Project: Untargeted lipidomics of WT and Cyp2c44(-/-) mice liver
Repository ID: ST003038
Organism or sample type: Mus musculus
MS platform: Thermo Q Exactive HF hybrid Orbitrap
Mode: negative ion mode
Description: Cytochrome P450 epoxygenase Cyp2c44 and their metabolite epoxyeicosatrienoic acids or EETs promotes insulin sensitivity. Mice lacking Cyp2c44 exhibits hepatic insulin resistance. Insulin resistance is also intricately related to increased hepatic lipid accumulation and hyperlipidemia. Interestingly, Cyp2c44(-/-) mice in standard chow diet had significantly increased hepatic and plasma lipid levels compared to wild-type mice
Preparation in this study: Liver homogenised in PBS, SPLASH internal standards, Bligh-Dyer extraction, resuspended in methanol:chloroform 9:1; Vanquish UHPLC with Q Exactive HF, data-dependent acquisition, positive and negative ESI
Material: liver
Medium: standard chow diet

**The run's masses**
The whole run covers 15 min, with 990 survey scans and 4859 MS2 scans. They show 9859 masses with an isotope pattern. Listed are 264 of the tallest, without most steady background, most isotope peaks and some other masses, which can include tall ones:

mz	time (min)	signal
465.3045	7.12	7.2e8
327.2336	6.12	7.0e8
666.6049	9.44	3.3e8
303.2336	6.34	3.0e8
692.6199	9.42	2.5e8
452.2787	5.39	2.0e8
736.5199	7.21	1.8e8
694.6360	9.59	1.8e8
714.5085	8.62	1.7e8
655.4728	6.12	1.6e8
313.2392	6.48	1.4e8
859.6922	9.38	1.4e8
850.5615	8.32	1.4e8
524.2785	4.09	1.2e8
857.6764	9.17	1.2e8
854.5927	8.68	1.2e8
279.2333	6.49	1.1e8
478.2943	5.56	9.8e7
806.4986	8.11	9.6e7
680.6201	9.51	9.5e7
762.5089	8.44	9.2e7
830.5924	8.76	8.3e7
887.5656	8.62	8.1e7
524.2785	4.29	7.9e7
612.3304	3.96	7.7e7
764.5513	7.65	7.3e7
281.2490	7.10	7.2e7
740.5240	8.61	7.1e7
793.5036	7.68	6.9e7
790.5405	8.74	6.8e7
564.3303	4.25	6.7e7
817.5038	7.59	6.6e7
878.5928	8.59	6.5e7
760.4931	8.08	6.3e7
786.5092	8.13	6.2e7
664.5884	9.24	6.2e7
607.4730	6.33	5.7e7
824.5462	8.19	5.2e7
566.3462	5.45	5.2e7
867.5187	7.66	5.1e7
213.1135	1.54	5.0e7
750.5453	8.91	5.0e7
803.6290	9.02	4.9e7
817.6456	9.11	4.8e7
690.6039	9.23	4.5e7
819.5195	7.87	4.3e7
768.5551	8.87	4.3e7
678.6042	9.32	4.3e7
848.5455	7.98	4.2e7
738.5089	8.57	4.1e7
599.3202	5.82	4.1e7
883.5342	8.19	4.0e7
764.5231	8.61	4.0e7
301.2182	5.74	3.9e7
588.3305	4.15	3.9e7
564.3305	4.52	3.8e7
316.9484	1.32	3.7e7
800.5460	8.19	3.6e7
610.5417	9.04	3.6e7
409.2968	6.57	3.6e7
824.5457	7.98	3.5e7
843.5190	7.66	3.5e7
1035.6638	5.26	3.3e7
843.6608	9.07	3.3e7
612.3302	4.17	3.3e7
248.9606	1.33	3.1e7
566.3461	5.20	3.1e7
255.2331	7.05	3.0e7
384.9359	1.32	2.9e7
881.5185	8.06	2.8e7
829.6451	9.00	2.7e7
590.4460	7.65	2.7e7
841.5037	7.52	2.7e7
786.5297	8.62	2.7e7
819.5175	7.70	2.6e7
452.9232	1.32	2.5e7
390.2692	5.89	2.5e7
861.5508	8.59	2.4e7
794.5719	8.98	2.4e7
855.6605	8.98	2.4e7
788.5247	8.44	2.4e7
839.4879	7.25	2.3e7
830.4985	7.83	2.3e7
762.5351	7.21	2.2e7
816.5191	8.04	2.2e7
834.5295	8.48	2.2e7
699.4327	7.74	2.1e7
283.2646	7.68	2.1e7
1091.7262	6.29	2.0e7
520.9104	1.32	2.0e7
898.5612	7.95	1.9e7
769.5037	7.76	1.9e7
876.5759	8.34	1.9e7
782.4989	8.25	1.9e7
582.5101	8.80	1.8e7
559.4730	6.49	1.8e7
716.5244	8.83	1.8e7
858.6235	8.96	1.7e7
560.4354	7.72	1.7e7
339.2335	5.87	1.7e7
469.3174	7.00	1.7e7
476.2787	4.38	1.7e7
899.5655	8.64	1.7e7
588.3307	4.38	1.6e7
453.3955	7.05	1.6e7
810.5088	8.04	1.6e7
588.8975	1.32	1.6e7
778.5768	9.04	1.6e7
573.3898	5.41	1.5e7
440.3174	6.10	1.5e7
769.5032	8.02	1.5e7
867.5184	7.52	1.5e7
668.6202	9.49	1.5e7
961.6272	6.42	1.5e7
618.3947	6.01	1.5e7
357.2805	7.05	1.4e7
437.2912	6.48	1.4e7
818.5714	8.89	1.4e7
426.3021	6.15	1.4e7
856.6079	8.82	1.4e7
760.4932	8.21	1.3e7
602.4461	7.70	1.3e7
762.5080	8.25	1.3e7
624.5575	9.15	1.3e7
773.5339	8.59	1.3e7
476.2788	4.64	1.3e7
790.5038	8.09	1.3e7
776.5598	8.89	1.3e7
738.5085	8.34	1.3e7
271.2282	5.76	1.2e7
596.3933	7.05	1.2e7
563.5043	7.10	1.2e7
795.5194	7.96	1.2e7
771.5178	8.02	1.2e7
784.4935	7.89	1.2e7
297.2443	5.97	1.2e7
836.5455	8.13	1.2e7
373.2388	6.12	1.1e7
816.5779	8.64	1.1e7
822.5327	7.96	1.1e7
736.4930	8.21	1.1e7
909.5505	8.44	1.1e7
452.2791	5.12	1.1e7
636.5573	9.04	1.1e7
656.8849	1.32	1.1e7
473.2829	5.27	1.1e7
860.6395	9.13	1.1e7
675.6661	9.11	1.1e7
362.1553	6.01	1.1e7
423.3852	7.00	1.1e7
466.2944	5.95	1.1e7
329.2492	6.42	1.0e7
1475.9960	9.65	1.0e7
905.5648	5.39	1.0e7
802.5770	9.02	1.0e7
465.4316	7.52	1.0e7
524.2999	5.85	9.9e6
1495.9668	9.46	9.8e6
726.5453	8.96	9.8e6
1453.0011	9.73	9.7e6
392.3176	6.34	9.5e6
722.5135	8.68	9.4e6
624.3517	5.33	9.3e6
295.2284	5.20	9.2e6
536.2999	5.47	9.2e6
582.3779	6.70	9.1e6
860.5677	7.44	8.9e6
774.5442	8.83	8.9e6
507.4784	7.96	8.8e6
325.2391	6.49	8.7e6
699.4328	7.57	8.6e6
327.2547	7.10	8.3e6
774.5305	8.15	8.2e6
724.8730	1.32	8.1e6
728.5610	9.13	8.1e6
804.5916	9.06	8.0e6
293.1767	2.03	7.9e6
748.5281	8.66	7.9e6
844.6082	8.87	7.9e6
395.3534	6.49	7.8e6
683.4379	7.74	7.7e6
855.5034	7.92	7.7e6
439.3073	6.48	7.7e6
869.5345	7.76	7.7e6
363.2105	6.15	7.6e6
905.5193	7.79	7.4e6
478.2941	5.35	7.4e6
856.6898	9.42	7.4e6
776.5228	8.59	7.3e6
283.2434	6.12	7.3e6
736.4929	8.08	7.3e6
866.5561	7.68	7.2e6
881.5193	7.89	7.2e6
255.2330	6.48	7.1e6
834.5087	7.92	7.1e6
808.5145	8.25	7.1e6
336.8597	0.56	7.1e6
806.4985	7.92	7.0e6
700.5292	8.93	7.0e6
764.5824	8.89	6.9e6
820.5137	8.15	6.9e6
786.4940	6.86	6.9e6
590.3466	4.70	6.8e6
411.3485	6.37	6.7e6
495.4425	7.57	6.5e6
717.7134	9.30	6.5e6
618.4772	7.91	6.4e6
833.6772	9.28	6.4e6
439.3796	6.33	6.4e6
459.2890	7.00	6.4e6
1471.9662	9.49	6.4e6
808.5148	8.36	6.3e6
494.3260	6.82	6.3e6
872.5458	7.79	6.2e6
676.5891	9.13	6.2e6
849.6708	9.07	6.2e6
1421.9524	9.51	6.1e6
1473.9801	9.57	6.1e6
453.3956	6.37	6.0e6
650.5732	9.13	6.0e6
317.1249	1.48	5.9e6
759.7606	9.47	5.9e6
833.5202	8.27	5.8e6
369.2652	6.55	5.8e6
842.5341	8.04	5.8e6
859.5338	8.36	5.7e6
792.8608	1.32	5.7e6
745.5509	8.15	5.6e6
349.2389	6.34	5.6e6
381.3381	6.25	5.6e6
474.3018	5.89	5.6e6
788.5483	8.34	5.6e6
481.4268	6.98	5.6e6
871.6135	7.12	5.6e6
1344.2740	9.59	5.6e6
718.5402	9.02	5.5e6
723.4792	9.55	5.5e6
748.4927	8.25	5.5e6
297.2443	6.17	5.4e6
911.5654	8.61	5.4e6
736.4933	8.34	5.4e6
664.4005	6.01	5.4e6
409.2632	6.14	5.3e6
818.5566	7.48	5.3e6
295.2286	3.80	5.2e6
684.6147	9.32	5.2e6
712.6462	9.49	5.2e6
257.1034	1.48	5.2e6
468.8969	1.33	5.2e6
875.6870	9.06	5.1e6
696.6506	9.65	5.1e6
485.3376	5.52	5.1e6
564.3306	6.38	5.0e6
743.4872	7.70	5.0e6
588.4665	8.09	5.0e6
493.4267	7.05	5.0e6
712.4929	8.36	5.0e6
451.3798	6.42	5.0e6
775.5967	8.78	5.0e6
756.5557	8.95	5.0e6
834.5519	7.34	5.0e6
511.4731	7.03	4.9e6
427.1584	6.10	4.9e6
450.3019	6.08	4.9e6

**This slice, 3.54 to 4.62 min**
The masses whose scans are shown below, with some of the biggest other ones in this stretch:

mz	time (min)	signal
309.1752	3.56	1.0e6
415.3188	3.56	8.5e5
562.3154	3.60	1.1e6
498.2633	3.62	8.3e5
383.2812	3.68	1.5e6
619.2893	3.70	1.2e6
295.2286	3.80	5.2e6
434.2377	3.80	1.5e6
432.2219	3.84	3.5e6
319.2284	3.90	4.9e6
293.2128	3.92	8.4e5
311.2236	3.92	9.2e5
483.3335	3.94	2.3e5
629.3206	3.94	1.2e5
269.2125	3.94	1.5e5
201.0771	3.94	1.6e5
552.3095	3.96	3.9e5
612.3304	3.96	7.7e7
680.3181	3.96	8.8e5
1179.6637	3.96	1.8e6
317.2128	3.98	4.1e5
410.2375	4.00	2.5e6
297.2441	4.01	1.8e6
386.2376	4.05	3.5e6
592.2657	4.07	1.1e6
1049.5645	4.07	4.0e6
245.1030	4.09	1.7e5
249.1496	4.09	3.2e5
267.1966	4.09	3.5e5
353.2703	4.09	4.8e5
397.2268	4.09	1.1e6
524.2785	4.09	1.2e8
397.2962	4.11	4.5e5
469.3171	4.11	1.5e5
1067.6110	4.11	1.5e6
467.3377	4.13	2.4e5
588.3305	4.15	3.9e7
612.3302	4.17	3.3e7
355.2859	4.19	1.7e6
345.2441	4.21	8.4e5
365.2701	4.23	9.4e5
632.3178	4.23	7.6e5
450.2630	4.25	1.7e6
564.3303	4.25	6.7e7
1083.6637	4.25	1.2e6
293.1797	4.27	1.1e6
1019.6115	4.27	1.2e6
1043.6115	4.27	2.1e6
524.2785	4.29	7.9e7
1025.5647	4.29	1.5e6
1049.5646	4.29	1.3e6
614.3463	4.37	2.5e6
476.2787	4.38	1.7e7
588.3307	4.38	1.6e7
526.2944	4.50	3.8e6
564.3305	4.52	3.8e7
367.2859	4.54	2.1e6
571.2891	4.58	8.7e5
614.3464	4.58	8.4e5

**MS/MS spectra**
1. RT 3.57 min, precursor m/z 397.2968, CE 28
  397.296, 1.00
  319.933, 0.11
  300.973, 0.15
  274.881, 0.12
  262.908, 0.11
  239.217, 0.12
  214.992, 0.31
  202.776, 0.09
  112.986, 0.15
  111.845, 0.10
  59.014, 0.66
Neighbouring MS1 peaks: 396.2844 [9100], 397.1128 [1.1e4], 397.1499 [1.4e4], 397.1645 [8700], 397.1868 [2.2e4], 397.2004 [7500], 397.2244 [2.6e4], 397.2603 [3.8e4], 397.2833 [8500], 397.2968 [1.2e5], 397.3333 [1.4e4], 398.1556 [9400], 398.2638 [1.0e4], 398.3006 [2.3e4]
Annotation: Tentative composition C23H41O5-. The spectrum may be mixed.

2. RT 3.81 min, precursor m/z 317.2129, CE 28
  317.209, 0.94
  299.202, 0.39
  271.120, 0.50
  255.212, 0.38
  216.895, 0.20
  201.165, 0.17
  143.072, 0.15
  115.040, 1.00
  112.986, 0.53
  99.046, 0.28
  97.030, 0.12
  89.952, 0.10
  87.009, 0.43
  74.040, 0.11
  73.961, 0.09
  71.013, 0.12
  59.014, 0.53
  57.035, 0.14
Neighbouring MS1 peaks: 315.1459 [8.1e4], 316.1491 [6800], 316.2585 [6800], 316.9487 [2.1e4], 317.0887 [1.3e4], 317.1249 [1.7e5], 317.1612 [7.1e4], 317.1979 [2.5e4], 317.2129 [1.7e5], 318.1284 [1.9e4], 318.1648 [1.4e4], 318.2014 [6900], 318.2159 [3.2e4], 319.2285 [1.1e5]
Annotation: Precursor loses H2O to 299.202. Small ions: 143.072 C7H11O3-, 115.040 C5H7O3-, 99.046 C5H7O2-, 97.030 C5H5O2-, 87.009 C3H3O3-, 59.014 C2H3O2-, 57.035 C3H5O-. The spectrum may be mixed.

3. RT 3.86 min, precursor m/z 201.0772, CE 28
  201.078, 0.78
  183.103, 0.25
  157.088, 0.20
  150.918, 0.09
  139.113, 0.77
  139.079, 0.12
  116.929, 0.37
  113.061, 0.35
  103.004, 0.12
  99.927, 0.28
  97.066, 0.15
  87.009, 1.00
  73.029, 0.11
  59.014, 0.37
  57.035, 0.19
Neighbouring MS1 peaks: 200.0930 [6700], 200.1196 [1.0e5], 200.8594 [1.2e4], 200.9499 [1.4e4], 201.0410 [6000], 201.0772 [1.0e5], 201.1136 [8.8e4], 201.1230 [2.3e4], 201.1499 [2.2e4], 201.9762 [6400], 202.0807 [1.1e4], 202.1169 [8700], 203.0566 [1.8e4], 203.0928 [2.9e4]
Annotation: Tentative composition C9H13O5-. This scan alone may not settle the call. The spectrum may be mixed.
Annotated peaks:
m/z 57.035 C3H5O-
m/z 59.014 C2H3O2-
m/z 73.029 C3H5O2-
m/z 87.009 C3H3O3-
m/z 97.066 C6H9O-
m/z 103.004 C3H3O4-
m/z 113.061 C6H9O2-
m/z 157.088 C8H13O3-
m/z 201.078 C9H13O5- precursor

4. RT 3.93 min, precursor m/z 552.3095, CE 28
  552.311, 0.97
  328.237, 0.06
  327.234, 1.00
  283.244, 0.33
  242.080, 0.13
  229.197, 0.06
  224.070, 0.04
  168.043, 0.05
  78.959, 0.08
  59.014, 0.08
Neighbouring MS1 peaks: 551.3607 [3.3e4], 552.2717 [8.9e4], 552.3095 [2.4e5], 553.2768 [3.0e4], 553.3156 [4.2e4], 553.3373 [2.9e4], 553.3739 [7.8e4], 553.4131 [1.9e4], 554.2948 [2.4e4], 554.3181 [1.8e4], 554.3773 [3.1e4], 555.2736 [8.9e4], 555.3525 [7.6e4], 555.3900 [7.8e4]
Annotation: Composition C29H47NO7P-; not identified further. Class: Glycerophospholipids.
Annotated peaks:
m/z 59.014 C2H3O2-
m/z 78.959 O3P-
m/z 168.043 C4H11NO4P-
m/z 224.070 C7H15NO5P-
m/z 229.197 C17H25-
m/z 242.080 C7H17NO6P-
m/z 283.244 C21H31-
m/z 327.234 C22H31O2-
m/z 552.311 C29H47NO7P- precursor

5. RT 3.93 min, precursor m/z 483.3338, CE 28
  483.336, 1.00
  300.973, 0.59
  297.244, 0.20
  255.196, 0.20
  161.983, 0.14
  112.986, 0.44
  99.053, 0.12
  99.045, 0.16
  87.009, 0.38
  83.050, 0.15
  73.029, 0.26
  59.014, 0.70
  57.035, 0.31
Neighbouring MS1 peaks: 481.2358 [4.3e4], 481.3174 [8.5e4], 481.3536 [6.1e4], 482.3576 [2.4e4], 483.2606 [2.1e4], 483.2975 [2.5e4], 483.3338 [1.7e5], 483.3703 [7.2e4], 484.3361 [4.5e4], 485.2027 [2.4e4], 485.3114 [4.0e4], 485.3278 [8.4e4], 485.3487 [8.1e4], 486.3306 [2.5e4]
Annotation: Tentative composition C27H47O7-. This scan alone may not settle the call.
Annotated peaks:
m/z 57.035 C3H5O-
m/z 59.014 C2H3O2-
m/z 83.050 C5H7O-
m/z 87.009 C3H3O3-
m/z 99.045 C5H7O2-
m/z 255.196 C15H27O3-
m/z 297.244 C18H33O3-
m/z 483.336 C27H47O7- precursor

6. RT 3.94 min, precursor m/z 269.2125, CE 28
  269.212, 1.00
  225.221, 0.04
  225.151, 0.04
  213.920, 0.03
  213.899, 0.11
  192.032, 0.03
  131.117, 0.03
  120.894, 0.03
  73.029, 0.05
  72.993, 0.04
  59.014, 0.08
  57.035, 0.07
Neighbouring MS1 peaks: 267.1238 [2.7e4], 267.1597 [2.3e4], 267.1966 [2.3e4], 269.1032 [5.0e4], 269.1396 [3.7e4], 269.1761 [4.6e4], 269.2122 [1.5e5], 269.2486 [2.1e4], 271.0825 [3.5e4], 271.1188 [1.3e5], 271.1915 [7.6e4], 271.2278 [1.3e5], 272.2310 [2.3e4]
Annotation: Composition C16H29O3-; not identified further. The spectrum may be mixed.
Annotated peaks:
m/z 57.035 C3H5O-
m/z 59.014 C2H3O2-
m/z 72.993 C2HO3-
m/z 73.029 C3H5O2-
m/z 225.151 C13H21O3-
m/z 269.212 C16H29O3- precursor

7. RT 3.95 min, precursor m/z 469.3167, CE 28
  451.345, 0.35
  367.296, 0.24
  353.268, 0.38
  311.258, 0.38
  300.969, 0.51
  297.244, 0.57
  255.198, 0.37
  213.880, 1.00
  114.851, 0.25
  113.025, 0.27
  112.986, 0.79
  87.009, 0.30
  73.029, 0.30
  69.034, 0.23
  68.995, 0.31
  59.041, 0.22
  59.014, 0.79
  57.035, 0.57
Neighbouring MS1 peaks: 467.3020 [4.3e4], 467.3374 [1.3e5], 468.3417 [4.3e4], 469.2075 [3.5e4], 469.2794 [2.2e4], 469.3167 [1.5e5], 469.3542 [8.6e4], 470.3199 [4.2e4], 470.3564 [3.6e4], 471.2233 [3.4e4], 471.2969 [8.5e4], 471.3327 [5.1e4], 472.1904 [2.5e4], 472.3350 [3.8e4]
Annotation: Tentative composition C26H45O7-. This ion alone may not settle the call.

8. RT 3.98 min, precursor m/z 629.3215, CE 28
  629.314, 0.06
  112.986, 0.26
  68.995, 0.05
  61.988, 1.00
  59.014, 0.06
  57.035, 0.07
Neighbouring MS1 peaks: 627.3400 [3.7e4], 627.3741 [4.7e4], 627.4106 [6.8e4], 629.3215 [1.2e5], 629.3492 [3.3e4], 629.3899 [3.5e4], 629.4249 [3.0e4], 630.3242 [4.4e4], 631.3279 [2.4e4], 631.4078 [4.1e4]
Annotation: Small ions: 59.014 C2H3O2-, 57.035 C3H5O-.

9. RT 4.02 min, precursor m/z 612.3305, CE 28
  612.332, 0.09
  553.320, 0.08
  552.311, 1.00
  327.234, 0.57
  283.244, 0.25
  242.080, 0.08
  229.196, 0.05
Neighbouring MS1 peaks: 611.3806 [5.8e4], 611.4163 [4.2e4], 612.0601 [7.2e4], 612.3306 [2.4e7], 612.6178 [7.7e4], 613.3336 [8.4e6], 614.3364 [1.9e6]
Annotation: Fragments are those of a lysophosphatidylcholine. Mass fits LPC 22:6, C30H50NO7P, as [M+HCOO]-.
Annotated peaks:
m/z 229.196 C17H25-
m/z 242.080 C7H17NO6P-
m/z 283.244 C21H31-
m/z 327.234 C22H31O2-
m/z 552.311 C29H47NO7P-
m/z 612.332 C31H51NO9P- precursor

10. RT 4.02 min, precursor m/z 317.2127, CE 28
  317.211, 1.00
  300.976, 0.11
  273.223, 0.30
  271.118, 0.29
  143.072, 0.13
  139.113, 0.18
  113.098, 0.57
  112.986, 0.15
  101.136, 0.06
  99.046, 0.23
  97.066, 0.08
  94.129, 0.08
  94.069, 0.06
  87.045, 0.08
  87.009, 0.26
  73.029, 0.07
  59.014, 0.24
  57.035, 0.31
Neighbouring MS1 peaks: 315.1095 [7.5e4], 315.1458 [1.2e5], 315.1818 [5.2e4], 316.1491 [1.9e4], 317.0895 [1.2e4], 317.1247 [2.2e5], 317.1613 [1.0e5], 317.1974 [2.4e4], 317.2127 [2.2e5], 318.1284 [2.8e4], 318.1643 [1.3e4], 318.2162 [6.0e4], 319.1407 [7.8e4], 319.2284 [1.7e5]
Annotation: Composition C20H29O3-; not identified further.
Annotated peaks:
m/z 57.035 C3H5O-
m/z 59.014 C2H3O2-
m/z 73.029 C3H5O2-
m/z 87.009 C3H3O3-
m/z 87.045 C4H7O2-
m/z 97.066 C6H9O-
m/z 99.046 C5H7O2-
m/z 113.098 C7H13O-
m/z 139.113 C9H15O-
m/z 143.072 C7H11O3-
m/z 273.223 C19H29O-
m/z 317.211 C20H29O3- precursor

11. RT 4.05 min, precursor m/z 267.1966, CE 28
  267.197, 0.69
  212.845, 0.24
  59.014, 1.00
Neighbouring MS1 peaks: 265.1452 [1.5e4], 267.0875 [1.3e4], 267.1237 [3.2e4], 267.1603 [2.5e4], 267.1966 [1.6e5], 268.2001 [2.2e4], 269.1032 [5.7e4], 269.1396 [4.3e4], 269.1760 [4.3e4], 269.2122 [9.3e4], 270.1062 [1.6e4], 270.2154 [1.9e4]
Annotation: Composition C16H27O3-; not identified further.
Annotated peaks:
m/z 59.014 C2H3O2-
m/z 267.197 C16H27O3- precursor

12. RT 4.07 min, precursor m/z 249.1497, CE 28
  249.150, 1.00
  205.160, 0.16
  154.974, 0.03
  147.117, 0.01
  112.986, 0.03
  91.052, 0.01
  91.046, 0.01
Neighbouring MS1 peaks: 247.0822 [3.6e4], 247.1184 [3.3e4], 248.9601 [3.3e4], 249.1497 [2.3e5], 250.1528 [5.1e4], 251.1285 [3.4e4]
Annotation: Composition C15H21O3-; not identified further.
Annotated peaks:
m/z 147.117 C11H15-
m/z 205.160 C14H21O-
m/z 249.150 C15H21O3- precursor

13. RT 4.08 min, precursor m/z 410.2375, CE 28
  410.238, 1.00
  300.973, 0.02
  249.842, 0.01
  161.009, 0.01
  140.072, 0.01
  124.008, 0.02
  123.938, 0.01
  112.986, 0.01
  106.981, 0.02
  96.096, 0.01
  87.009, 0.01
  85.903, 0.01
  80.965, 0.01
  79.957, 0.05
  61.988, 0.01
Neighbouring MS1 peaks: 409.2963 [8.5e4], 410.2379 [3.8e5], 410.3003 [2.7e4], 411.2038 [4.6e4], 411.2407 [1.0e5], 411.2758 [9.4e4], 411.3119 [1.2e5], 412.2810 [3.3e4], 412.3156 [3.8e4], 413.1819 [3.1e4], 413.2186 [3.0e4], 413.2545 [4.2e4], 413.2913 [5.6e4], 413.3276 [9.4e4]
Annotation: Composition C22H36NO4S-; not identified further.
Annotated peaks:
m/z 80.965 HO3S-
m/z 87.009 C3H3O3-
m/z 106.981 C2H3O3S-
m/z 124.008 C2H6NO3S-
m/z 140.072 C7H10NO2-
m/z 410.238 C22H36NO4S- precursor

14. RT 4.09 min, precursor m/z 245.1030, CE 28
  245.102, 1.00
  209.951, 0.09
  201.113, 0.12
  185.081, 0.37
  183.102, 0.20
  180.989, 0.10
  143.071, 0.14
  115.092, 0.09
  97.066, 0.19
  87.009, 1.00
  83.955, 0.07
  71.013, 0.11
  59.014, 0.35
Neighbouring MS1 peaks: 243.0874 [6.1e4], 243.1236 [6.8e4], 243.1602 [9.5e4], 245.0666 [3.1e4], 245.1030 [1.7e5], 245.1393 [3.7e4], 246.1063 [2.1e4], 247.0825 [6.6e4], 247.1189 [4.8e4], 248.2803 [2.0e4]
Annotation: Composition C11H17O6-; not identified further.
Annotated peaks:
m/z 59.014 C2H3O2-
m/z 87.009 C3H3O3-
m/z 97.066 C6H9O-
m/z 143.071 C7H11O3-
m/z 185.081 C9H13O4-
m/z 201.113 C10H17O4-
m/z 245.102 C11H17O6- precursor

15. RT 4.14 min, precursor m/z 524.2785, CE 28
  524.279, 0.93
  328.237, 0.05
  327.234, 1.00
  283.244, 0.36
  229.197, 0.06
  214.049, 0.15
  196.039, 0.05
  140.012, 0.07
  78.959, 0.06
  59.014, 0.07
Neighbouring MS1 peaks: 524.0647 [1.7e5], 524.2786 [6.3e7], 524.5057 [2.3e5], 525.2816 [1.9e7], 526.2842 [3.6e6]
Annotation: Fragments are those of a lysophosphatidylethanolamine. Mass fits LPE 22:6, C27H44NO7P, as [M-H]-.
Annotated peaks:
m/z 59.014 C2H3O2-
m/z 78.959 O3P-
m/z 140.012 C2H7NO4P-
m/z 196.039 C5H11NO5P-
m/z 214.049 C5H13NO6P-
m/z 229.197 C17H25-
m/z 283.244 C21H31-
m/z 327.234 C22H31O2-
m/z 524.279 C27H43NO7P- precursor

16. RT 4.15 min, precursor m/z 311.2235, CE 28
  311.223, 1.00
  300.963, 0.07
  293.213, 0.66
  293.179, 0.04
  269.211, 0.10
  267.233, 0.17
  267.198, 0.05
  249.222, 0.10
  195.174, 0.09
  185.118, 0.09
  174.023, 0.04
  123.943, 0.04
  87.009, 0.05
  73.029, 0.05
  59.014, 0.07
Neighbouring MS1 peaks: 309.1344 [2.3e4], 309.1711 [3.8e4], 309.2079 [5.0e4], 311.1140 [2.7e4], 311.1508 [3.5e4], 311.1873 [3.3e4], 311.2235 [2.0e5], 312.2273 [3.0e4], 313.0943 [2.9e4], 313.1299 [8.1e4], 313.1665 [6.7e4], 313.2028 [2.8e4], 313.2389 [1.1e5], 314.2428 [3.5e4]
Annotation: Composition C18H31O4-; not identified further. Class: Fatty Acyls.
Annotated peaks:
m/z 59.014 C2H3O2-
m/z 73.029 C3H5O2-
m/z 87.009 C3H3O3-
m/z 185.118 C10H17O3-
m/z 267.198 C16H27O3-
m/z 267.233 C17H31O2-
m/z 293.213 C18H29O3-
m/z 311.223 C18H31O4- precursor

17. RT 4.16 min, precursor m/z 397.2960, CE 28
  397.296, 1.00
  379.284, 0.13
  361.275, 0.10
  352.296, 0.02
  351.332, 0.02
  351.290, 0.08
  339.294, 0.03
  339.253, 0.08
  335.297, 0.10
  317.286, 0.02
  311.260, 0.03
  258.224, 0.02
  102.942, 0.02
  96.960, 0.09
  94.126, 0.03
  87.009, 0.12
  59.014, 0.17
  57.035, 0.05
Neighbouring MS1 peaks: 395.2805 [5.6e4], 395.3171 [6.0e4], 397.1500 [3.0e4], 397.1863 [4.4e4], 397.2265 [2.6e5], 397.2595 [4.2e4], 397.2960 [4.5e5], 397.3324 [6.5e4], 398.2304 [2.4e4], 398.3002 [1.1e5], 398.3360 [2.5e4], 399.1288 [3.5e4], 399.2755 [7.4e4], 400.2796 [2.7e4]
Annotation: Composition C23H41O5-; not identified further.
Annotated peaks:
m/z 57.035 C3H5O-
m/z 59.014 C2H3O2-
m/z 87.009 C3H3O3-
m/z 311.260 C19H35O3-
m/z 317.286 C22H37O-
m/z 335.297 C22H39O2-
m/z 351.290 C22H39O3-
m/z 361.275 C23H37O3-
m/z 397.296 C23H41O5- precursor

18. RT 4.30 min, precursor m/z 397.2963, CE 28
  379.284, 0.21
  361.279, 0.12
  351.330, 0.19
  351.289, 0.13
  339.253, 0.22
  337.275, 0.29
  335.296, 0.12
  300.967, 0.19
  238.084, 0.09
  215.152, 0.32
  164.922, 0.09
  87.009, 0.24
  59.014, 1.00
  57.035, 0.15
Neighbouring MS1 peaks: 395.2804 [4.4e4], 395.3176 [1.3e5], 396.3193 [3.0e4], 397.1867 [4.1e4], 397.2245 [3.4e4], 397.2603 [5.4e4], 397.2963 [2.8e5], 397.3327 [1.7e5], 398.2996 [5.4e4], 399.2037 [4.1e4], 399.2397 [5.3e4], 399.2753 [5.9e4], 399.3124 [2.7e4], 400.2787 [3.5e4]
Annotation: Composition C23H41O5-; not identified further. This scan alone may not settle the call. The spectrum may be mixed.
Annotated peaks:
m/z 57.035 C3H5O-
m/z 59.014 C2H3O2-
m/z 87.009 C3H3O3-
m/z 335.296 C22H39O2-
m/z 337.275 C21H37O3-

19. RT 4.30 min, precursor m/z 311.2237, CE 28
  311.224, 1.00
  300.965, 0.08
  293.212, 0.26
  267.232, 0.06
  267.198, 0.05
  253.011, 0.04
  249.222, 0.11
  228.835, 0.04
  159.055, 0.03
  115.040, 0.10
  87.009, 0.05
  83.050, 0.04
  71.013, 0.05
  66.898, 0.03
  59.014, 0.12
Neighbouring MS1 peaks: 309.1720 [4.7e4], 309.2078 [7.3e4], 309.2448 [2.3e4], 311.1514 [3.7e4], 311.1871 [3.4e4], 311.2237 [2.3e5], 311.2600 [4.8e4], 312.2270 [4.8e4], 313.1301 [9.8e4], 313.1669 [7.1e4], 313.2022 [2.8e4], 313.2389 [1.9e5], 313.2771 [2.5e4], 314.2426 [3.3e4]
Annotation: Composition C18H31O4-; not identified further. Class: Fatty Acyls. This scan alone may not settle the call.
Annotated peaks:
m/z 59.014 C2H3O2-
m/z 71.013 C3H3O2-
m/z 83.050 C5H7O-
m/z 87.009 C3H3O3-
m/z 115.040 C5H7O3-
m/z 249.222 C17H29O-
m/z 293.212 C18H29O3-
m/z 311.224 C18H31O4- precursor

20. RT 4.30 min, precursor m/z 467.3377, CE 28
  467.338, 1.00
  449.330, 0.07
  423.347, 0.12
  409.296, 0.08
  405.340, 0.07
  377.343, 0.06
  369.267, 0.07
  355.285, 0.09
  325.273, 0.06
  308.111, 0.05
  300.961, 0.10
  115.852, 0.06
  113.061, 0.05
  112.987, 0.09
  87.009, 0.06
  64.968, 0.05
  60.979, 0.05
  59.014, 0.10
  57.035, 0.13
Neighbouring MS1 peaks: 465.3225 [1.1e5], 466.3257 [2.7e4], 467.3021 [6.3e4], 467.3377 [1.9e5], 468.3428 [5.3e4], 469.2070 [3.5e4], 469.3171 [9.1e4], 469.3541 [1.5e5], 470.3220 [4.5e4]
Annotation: Composition C27H47O6-; not identified further.
Annotated peaks:
m/z 57.035 C3H5O-
m/z 59.014 C2H3O2-
m/z 87.009 C3H3O3-
m/z 113.061 C6H9O2-
m/z 355.285 C21H39O4-
m/z 377.343 C25H45O2-
m/z 409.296 C24H41O5-
m/z 423.347 C26H47O4-
m/z 467.338 C27H47O6- precursor

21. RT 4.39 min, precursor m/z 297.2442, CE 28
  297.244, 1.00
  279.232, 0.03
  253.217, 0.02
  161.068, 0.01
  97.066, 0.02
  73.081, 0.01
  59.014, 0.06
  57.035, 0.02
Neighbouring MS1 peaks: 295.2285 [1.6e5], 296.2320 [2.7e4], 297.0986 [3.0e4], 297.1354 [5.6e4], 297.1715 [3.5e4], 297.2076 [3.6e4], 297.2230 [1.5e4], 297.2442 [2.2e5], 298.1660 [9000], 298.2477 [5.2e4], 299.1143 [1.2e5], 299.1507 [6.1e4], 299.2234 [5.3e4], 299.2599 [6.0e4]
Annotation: Composition C18H33O3-; not identified further.
Annotated peaks:
m/z 57.035 C3H5O-
m/z 59.014 C2H3O2-
m/z 97.066 C6H9O-
m/z 253.217 C16H29O2-
m/z 279.232 C18H31O2-
m/z 297.244 C18H33O3- precursor

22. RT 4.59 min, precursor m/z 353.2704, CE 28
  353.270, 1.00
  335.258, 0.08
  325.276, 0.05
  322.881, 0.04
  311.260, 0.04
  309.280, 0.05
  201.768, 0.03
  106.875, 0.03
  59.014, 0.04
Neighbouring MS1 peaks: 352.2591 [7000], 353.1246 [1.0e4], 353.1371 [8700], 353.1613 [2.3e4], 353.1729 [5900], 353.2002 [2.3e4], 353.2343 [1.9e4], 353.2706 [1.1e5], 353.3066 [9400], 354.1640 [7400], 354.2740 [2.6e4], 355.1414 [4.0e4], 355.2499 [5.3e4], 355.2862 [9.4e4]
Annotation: Composition C21H37O4-; not identified further.

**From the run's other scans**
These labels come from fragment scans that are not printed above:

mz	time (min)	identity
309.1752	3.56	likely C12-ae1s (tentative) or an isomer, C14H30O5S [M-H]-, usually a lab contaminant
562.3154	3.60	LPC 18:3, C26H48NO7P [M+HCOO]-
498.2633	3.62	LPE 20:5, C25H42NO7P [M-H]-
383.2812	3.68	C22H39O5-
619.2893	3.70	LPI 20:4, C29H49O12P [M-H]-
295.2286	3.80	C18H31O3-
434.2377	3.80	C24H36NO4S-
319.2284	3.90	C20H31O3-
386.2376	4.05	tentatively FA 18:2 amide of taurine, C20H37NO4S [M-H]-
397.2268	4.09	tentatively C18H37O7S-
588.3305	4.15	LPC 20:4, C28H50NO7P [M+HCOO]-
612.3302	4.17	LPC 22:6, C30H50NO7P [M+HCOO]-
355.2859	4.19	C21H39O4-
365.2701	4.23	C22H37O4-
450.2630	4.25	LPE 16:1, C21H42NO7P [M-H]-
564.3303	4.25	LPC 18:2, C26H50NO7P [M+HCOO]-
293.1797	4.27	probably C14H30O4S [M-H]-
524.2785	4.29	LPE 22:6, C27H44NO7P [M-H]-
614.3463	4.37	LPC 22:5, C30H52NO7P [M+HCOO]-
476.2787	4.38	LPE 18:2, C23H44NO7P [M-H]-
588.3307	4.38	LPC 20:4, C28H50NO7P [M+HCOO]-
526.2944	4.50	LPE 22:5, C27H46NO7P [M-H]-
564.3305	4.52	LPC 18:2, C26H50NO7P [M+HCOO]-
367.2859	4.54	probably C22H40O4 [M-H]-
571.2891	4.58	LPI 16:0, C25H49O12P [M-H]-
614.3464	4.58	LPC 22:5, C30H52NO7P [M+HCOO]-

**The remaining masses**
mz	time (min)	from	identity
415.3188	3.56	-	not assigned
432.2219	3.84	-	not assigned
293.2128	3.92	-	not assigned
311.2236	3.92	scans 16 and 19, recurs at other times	C18H31O4- (perhaps background, or a peak's tail)
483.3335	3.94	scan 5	tentatively C27H47O7-
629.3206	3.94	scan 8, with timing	probably [M+NO3]- of the molecule that gives 612.3304 (LPC 22:6)
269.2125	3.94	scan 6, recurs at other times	C16H29O3- (the spectrum may be mixed) (perhaps background, or a peak's tail)
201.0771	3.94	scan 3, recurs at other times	tentatively C9H13O5- (the spectrum may be mixed) (perhaps background, or a peak's tail)
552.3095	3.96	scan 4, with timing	C29H47NO7P-, probably an in-source fragment of the molecule that gives 612.3304 (LPC 22:6)
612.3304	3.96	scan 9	LPC 22:6, C30H50NO7P [M+HCOO]-
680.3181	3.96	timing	probably [M+HCOO+HCOONa]- of the molecule that gives 612.3304 (LPC 22:6)
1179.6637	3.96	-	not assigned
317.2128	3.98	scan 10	C20H29O3-
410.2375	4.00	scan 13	C22H36NO4S-
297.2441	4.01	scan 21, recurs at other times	C18H33O3- (perhaps background, or a peak's tail)
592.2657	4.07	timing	probably [M-H+HCOONa]- of the molecule that gives 524.2785 (LPE 22:6)
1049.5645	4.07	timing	probably [2M-H]- of the molecule that gives 524.2785 (LPE 22:6)
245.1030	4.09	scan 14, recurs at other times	C11H17O6- (perhaps background, or a peak's tail)
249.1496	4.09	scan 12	C15H21O3-
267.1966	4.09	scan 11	C16H27O3-
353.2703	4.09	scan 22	probably C21H37O4-
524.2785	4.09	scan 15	LPE 22:6, C27H44NO7P [M-H]-
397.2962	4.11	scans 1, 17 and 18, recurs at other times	tentatively C23H41O5- (the spectrum may be mixed) (perhaps background, or a peak's tail)
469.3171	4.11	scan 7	tentatively C26H45O7-
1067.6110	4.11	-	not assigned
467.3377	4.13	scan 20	C27H47O6-
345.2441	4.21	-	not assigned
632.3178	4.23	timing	probably [M+HCOO+HCOONa]- of the molecule that gives 564.3303 (LPC 18:2)
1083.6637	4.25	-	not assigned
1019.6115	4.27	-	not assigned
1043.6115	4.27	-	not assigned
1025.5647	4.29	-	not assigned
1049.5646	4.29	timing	probably [2M-H]- of the molecule that gives 524.2785 (LPE 22:6)

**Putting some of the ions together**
- At 3.96 min, 4 masses probably come from one molecule, LPC 22:6 (C30H50NO7P): 612.3304 [M+HCOO]-, 629.3206 [M+NO3]-, 680.3181 [M+HCOO+HCOONa]- and 552.3095 fragment.
- At 4.09 min, 3 masses probably come from one molecule, LPE 22:6 (C27H44NO7P): 524.2785 [M-H]-, 592.2657 [M-H+HCOONa]- and 1049.5645 [2M-H]-.
- At 4.25 min, 2 masses probably come from one molecule, LPC 18:2 (C26H50NO7P): 564.3303 [M+HCOO]- and 632.3178 [M+HCOO+HCOONa]-.
- At 4.29 min, 2 masses probably come from one molecule, LPE 22:6 (C27H44NO7P): 524.2785 [M-H]- and 1049.5646 [2M-H]-.